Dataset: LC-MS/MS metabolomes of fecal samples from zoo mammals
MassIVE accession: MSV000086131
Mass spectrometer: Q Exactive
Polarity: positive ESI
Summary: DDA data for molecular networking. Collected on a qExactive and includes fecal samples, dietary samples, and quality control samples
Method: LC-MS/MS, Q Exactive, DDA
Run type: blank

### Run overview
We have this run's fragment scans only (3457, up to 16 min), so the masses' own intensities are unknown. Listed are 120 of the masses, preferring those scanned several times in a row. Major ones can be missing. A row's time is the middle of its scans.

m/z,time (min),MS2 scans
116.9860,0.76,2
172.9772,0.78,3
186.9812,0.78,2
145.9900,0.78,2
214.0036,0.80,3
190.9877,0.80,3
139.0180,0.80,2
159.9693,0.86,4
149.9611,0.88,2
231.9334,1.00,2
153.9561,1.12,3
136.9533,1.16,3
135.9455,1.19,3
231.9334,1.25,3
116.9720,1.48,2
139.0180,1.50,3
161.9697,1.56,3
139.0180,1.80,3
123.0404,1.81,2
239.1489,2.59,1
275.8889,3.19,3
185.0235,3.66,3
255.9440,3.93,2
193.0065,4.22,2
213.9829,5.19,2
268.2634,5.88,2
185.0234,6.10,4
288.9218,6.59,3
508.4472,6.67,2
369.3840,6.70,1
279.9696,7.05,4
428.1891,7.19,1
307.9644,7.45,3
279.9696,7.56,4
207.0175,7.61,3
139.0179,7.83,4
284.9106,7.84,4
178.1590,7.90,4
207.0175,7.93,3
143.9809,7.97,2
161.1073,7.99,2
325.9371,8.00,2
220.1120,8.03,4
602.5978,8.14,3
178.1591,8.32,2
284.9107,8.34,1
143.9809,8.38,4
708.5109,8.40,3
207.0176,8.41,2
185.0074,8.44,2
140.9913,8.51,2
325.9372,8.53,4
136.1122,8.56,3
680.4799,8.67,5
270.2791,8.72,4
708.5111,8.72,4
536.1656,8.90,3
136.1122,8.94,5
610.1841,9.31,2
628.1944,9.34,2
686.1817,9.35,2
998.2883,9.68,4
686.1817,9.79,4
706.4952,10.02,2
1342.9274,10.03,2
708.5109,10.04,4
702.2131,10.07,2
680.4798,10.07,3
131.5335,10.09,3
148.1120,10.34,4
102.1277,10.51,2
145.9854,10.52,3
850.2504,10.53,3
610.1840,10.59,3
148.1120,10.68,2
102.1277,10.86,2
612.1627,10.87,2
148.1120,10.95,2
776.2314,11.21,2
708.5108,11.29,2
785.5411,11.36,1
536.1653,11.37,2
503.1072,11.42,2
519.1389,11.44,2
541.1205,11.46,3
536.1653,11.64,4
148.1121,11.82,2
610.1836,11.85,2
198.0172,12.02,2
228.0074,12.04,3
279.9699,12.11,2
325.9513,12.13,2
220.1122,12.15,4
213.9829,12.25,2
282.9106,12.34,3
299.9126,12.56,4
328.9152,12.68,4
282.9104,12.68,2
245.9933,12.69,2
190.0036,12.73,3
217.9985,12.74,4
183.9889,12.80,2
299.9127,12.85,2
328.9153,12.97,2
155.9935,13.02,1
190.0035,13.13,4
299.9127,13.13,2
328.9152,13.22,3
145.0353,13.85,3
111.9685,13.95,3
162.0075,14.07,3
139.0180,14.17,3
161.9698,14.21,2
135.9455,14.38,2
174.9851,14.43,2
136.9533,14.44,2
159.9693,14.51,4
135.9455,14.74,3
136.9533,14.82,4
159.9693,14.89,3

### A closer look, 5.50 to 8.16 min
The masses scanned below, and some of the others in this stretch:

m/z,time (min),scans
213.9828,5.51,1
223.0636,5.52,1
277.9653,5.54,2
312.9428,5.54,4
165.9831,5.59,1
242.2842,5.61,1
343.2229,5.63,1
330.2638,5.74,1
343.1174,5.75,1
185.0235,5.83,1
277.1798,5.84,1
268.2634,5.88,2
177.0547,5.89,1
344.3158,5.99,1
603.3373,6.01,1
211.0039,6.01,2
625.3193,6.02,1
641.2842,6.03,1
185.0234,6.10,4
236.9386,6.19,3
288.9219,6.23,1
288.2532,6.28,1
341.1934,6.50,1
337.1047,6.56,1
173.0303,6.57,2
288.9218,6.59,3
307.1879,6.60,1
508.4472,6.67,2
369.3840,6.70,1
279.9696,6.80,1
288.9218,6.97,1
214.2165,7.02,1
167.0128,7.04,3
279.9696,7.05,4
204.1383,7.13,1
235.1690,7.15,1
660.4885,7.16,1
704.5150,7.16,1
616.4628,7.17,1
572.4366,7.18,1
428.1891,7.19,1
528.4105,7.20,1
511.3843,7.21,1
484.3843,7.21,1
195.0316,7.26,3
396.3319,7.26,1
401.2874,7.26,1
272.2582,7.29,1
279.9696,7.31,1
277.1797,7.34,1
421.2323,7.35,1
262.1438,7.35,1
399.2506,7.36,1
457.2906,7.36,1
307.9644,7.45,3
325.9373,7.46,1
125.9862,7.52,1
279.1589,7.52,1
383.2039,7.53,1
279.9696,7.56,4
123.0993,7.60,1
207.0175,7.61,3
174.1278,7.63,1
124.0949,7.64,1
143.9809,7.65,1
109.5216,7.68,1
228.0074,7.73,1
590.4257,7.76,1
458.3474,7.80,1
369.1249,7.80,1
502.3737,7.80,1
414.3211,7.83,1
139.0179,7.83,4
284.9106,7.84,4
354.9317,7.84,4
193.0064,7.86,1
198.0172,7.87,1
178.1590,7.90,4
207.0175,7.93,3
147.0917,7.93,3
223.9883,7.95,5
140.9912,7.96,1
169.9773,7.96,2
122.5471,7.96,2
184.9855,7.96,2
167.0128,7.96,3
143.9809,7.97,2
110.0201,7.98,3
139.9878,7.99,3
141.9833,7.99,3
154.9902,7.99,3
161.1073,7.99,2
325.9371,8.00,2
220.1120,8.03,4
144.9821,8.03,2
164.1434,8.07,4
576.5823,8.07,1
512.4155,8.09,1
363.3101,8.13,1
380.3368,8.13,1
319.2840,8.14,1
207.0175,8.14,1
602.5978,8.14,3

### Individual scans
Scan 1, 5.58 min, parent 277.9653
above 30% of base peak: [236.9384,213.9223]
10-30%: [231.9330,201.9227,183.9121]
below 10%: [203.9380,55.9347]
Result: Likely inorganic or metal-containing ion. (p = 0.80)

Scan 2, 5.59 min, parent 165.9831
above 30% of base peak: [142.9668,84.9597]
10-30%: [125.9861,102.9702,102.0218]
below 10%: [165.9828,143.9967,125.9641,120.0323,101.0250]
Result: Likely inorganic or metal-containing ion. (p = 0.80)

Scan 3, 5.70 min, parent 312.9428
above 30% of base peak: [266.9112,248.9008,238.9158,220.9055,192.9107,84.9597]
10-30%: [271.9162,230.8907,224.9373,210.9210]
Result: Likely inorganic or metal-containing ion. (p = 0.80)

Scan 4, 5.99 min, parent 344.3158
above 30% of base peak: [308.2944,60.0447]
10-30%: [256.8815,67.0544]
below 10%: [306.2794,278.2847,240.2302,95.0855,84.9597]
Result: Ion C20H42NO3+, likely [M+H]+ of C20H41NO3; structure open. (p = 0.92).
Assigned peaks: m/z 308.2944 C20H38NO+ (loss of 2 H2O); m/z 278.2847 C19H36N+; m/z 95.0855 C7H11+; m/z 67.0544 C5H7+; m/z 60.0447 C2H6NO+

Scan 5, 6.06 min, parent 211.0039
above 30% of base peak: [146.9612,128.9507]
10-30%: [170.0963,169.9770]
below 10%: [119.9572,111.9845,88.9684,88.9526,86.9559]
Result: Likely inorganic or metal-containing ion. (p = 0.80)

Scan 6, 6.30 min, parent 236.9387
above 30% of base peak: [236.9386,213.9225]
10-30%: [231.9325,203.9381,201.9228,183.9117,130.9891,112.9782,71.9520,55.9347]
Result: Likely inorganic or metal-containing ion. (p = 0.80)

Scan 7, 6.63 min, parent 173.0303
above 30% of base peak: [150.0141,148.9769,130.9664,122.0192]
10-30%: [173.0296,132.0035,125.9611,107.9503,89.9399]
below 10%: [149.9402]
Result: Likely inorganic or metal-containing ion. (p = 0.80)

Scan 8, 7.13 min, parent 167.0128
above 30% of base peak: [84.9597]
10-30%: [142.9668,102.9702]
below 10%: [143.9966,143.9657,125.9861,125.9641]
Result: Likely inorganic or metal-containing ion. (p = 0.80)

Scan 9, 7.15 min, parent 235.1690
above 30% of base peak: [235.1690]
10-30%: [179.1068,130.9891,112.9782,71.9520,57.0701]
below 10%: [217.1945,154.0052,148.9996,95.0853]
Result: The ion is C15H23O2+.

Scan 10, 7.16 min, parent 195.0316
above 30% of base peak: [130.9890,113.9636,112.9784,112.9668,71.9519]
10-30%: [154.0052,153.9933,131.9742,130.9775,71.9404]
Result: Likely inorganic or metal-containing ion. (p = 0.80)

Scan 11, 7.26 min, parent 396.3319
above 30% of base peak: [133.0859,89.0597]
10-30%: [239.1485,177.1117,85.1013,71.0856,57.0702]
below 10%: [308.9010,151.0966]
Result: Tentatively 2-[2-[2-[2-(2-decoxyethoxy)ethoxy]ethoxy]ethoxy]ethanol, CCCCCCCCCCOCCOCCOCCOCCOCCO or a related isomer (C20H42O6, [M+NH4]+). (p = 0.51). Likely class: Organooxygen compounds.
Assigned peaks: m/z 239.1485 C10H23O6+; m/z 177.1117 C8H17O4+; m/z 151.0966 C6H15O4+; m/z 133.0859 C6H13O3+; m/z 89.0597 C4H9O2+; m/z 85.1013 C6H13+; m/z 71.0856 C5H11+; m/z 57.0702 C4H9+

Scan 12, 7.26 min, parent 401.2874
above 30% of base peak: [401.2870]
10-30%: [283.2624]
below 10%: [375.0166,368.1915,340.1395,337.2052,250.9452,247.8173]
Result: Appears at about the same time as scan 11, and together they fit one molecule, C20H42O6, as [M+NH4]+ there and [M+Na]+ here. That would make the ion C20H42NaO6+.
Assigned peaks: m/z 401.2870 precursor; m/z 283.2624 C18H35O2+

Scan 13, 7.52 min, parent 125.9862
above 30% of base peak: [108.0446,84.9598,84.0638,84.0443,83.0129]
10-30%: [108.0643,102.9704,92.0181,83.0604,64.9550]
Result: Likely inorganic or metal-containing ion. A better scan would help confirm this. (p = 0.78)

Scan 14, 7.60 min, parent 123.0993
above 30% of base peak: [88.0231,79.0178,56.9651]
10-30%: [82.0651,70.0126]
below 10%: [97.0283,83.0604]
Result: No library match. No confident formula.

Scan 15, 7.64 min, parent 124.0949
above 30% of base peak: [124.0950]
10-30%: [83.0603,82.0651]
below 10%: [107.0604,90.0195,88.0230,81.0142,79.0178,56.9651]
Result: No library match. No confident formula.

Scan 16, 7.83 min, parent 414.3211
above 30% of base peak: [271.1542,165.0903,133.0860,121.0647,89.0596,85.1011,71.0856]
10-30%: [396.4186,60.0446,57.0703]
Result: The ion is C23H44NO5+. (p = 1.00).
Assigned peaks: m/z 271.1542 C14H23O5+; m/z 165.0903 C10H13O2+; m/z 121.0647 C8H9O+; m/z 85.1011 C6H13+; m/z 71.0856 C5H11+; m/z 57.0703 C4H9+

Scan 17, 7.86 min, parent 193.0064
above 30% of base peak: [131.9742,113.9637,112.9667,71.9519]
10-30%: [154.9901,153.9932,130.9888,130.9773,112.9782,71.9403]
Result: Likely inorganic or metal-containing ion. (p = 0.80)

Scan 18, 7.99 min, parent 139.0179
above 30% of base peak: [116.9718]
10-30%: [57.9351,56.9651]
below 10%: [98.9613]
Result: Likely inorganic or metal-containing ion. (p = 0.80)

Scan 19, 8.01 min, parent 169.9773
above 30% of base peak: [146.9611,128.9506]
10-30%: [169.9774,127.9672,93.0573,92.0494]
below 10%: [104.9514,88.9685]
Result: Likely inorganic or metal-containing ion. (p = 0.80)

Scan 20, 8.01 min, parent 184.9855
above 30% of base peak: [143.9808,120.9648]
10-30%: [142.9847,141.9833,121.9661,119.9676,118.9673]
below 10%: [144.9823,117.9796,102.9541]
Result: Likely inorganic or metal-containing ion. (p = 0.80)

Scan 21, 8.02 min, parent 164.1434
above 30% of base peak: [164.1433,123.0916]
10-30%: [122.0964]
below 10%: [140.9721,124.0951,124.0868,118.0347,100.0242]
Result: Ion C11H18N+, likely [M+H]+ of C11H17N; structure open.

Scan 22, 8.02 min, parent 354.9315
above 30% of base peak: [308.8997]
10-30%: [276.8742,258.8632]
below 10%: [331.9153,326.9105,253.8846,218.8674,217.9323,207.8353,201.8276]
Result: Likely inorganic or metal-containing ion. (p = 0.80)

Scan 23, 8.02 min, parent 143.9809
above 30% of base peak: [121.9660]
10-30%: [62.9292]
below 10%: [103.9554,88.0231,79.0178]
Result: Likely inorganic or metal-containing ion. (p = 0.80)

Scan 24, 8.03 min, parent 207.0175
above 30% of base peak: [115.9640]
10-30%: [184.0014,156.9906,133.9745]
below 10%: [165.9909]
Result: Likely inorganic or metal-containing ion. (p = 0.80)

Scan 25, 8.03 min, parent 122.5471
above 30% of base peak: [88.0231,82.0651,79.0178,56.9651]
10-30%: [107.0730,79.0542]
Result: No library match. No confident formula.

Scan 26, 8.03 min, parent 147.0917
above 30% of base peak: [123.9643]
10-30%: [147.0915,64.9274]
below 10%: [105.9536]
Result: Likely inorganic or metal-containing ion. (p = 0.80)

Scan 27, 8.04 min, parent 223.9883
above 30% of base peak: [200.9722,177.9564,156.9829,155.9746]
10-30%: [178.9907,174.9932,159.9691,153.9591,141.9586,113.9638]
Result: Likely inorganic or metal-containing ion. (p = 0.80)

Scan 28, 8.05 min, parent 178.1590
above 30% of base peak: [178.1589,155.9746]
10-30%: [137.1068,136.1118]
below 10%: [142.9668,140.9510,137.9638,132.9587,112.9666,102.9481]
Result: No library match. No confident formula. Mass differences fit C3H6 to 136.1118.

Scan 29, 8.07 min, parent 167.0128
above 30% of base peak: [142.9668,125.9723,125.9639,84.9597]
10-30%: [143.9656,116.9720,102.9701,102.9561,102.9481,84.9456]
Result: Likely inorganic or metal-containing ion. (p = 0.80)

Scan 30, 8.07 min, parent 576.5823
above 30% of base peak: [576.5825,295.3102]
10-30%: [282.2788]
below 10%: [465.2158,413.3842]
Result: The ion is C37H74N3O+. (p = 0.98). Likely class: Fatty Acyls.
Assigned peaks: m/z 576.5825 precursor; m/z 295.3102 C19H39N2+; m/z 282.2788 C18H36NO+

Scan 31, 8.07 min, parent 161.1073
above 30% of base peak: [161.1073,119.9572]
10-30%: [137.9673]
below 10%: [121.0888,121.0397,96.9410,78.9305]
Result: Ion formula probably C10H13N2+. A better scan would help confirm this.

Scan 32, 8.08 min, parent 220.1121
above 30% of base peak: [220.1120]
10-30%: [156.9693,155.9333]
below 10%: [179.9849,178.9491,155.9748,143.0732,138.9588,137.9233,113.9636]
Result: Ion C16H14N+, likely [M+H]+ of C16H13N; structure open.

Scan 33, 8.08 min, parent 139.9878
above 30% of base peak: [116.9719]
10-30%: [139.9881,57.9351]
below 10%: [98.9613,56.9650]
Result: Likely inorganic or metal-containing ion. (p = 0.80)

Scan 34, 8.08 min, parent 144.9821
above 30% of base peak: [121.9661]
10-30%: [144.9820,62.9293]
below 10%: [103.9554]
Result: Likely inorganic or metal-containing ion. (p = 0.80)

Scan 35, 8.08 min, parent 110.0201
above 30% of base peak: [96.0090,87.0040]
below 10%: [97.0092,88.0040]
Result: Likely inorganic or metal-containing ion. A better scan would help confirm this. (p = 0.90)

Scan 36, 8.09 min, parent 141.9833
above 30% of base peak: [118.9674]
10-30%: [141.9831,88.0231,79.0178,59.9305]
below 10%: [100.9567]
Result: Likely inorganic or metal-containing ion. A better scan would help confirm this. (p = 0.78)

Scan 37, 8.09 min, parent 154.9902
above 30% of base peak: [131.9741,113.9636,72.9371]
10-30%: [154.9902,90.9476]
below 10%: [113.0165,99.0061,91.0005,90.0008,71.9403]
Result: Likely inorganic or metal-containing ion. (p = 0.80)

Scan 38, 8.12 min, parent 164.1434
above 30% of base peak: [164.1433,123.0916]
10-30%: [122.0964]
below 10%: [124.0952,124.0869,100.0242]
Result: Ion C11H18N+, likely [M+H]+ of C11H17N; structure open.

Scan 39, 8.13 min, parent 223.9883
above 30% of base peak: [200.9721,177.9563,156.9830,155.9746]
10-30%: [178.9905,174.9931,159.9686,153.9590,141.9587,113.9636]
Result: Likely inorganic or metal-containing ion. (p = 0.80)

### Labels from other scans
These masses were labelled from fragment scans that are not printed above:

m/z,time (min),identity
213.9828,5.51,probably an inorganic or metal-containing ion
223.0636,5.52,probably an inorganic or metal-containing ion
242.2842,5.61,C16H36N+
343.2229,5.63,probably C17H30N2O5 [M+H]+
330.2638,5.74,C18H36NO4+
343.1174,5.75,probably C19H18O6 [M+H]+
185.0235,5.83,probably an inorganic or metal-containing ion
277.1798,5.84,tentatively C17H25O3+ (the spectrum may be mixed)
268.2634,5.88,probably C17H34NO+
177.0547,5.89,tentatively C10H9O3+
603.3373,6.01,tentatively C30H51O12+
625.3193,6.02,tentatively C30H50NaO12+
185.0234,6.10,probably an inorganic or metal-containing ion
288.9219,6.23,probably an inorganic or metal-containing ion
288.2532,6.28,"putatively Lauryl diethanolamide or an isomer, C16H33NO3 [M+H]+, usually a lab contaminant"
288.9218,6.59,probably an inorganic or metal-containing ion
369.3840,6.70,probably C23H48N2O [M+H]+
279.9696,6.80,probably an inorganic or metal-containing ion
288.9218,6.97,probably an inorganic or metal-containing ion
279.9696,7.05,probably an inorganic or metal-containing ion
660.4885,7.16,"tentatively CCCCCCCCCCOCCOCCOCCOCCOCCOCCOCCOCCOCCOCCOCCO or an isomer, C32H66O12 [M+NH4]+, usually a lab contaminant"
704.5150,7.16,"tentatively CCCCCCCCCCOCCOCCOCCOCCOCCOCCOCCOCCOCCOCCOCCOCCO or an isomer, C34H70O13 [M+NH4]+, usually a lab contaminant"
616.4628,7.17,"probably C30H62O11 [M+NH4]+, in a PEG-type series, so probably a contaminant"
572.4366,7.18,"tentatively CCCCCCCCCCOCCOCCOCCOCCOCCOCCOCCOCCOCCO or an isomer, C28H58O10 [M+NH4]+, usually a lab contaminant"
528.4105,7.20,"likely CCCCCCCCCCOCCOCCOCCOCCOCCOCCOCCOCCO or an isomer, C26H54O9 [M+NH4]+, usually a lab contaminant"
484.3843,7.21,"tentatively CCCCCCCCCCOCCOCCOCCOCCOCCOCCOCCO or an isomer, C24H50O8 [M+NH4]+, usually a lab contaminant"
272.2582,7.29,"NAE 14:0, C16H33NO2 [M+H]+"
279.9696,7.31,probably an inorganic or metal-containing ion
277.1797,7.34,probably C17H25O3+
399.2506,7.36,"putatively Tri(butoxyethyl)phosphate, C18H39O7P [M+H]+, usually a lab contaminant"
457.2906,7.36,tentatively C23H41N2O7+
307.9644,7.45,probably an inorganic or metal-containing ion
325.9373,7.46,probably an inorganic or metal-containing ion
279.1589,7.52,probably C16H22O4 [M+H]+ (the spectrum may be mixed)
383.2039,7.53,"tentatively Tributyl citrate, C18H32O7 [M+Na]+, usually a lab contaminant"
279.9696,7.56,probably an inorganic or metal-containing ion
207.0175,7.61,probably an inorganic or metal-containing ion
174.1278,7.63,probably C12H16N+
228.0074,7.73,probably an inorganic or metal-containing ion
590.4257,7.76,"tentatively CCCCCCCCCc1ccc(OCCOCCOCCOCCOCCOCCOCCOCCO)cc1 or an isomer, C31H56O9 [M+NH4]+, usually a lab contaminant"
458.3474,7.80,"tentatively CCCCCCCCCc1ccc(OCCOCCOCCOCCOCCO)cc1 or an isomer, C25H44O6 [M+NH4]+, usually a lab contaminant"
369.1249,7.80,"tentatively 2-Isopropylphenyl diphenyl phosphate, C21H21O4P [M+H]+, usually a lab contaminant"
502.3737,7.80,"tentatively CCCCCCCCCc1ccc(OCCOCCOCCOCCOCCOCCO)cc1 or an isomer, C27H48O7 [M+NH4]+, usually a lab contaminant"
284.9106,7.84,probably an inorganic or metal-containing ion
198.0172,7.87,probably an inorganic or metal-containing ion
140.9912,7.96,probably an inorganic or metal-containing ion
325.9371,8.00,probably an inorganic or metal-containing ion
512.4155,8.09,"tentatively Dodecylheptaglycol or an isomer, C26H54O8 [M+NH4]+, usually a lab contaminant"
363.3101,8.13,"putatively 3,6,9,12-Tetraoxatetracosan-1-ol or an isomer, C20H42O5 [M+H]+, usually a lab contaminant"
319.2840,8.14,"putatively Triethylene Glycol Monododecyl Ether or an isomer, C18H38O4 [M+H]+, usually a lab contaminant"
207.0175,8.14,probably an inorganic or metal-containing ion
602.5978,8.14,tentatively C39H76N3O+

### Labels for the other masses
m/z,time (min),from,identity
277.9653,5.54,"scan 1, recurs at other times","probably an inorganic or metal-containing ion (perhaps background, or a peak's tail)"
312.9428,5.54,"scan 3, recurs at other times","probably an inorganic or metal-containing ion (perhaps background, or a peak's tail)"
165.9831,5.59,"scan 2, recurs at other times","probably an inorganic or metal-containing ion (perhaps background, or a peak's tail)"
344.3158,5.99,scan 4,probably C20H41NO3 [M+H]+
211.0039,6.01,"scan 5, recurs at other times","probably an inorganic or metal-containing ion (perhaps background, or a peak's tail)"
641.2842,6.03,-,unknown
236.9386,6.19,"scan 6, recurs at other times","probably an inorganic or metal-containing ion (perhaps background, or a peak's tail)"
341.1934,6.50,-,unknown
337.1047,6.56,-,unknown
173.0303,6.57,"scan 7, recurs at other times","probably an inorganic or metal-containing ion (perhaps background, or a peak's tail)"
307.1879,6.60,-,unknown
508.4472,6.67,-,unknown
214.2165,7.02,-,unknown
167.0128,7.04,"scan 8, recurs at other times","probably an inorganic or metal-containing ion (perhaps background, or a peak's tail)"
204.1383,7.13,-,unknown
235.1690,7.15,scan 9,probably C15H23O2+
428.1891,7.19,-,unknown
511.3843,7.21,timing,"probably [M+H]+ of the molecule that gives 528.4105 (likely CCCCCCCCCCOCCOCCOCCOCCOCCOCCOCCOCCO or an isomer), usually a lab contaminant"
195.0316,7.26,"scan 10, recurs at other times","probably an inorganic or metal-containing ion (perhaps background, or a peak's tail)"
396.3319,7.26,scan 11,"tentatively 2-[2-[2-[2-(2-decoxyethoxy)ethoxy]ethoxy]ethoxy]ethanol or an isomer, C20H42O6 [M+NH4]+, usually a lab contaminant"
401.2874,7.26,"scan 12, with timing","probably [M+Na]+ of the molecule that gives 396.3319 (C20H42O6), usually a lab contaminant"
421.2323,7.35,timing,"probably [M+Na]+ of the molecule that gives 399.2506 (putatively Tri(butoxyethyl)phosphate), usually a lab contaminant"
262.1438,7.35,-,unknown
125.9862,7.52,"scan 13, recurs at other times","probably an inorganic or metal-containing ion (perhaps background, or a peak's tail)"
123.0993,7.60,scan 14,unknown
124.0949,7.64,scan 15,unknown
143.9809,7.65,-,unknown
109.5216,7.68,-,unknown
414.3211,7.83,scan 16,"C23H44NO5+, in a PEG-type series, so probably a contaminant"
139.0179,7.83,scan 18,probably an inorganic or metal-containing ion
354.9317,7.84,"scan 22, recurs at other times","probably an inorganic or metal-containing ion (perhaps background, or a peak's tail)"
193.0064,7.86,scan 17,probably an inorganic or metal-containing ion
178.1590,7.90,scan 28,unknown
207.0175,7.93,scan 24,probably an inorganic or metal-containing ion
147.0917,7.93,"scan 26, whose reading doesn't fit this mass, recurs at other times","unknown (perhaps background, or a peak's tail)"
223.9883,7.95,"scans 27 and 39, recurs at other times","probably an inorganic or metal-containing ion (perhaps background, or a peak's tail)"
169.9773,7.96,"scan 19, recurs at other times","probably an inorganic or metal-containing ion (perhaps background, or a peak's tail)"
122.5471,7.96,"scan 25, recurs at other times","unknown (perhaps background, or a peak's tail)"
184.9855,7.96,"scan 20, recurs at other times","probably an inorganic or metal-containing ion (perhaps background, or a peak's tail)"
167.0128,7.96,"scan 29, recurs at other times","probably an inorganic or metal-containing ion (perhaps background, or a peak's tail)"
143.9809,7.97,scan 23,probably an inorganic or metal-containing ion
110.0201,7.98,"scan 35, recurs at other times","probably an inorganic or metal-containing ion (perhaps background, or a peak's tail)"
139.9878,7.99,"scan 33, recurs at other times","probably an inorganic or metal-containing ion (perhaps background, or a peak's tail)"
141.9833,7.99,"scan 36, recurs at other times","probably an inorganic or metal-containing ion (perhaps background, or a peak's tail)"
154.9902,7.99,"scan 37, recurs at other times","probably an inorganic or metal-containing ion (perhaps background, or a peak's tail)"
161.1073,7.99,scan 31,tentatively C10H13N2+
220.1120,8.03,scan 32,probably C16H13N [M+H]+
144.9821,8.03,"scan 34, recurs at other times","probably an inorganic or metal-containing ion (perhaps background, or a peak's tail)"
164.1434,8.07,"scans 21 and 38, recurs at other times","probably C11H17N [M+H]+ (perhaps background, or a peak's tail)"
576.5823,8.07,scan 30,C37H74N3O+
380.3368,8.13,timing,"probably [M+NH4]+ of the molecule that gives 363.3101 (putatively 3,6,9,12-Tetraoxatetracosan-1-ol or an isomer), usually a lab contaminant"

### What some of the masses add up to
- At 7.20 min, 2 masses probably come from one molecule, likely CCCCCCCCCCOCCOCCOCCOCCOCCOCCOCCOCCO or an isomer (C26H54O9), usually a lab contaminant: 528.4105 [M+NH4]+ and 511.3843 [M+H]+.
- At 7.26 min, 2 masses probably come from one molecule, tentatively 2-[2-[2-[2-(2-decoxyethoxy)ethoxy]ethoxy]ethoxy]ethanol or an isomer (C20H42O6), usually a lab contaminant: 396.3319 [M+NH4]+ and 401.2874 [M+Na]+.
- At 7.36 min, 2 masses probably come from one molecule, putatively Tri(butoxyethyl)phosphate (C18H39O7P), usually a lab contaminant: 399.2506 [M+H]+ and 421.2323 [M+Na]+.
- At 8.13 min, 2 masses probably come from one molecule, putatively 3,6,9,12-Tetraoxatetracosan-1-ol or an isomer (C20H42O5), usually a lab contaminant: 363.3101 [M+H]+ and 380.3368 [M+NH4]+.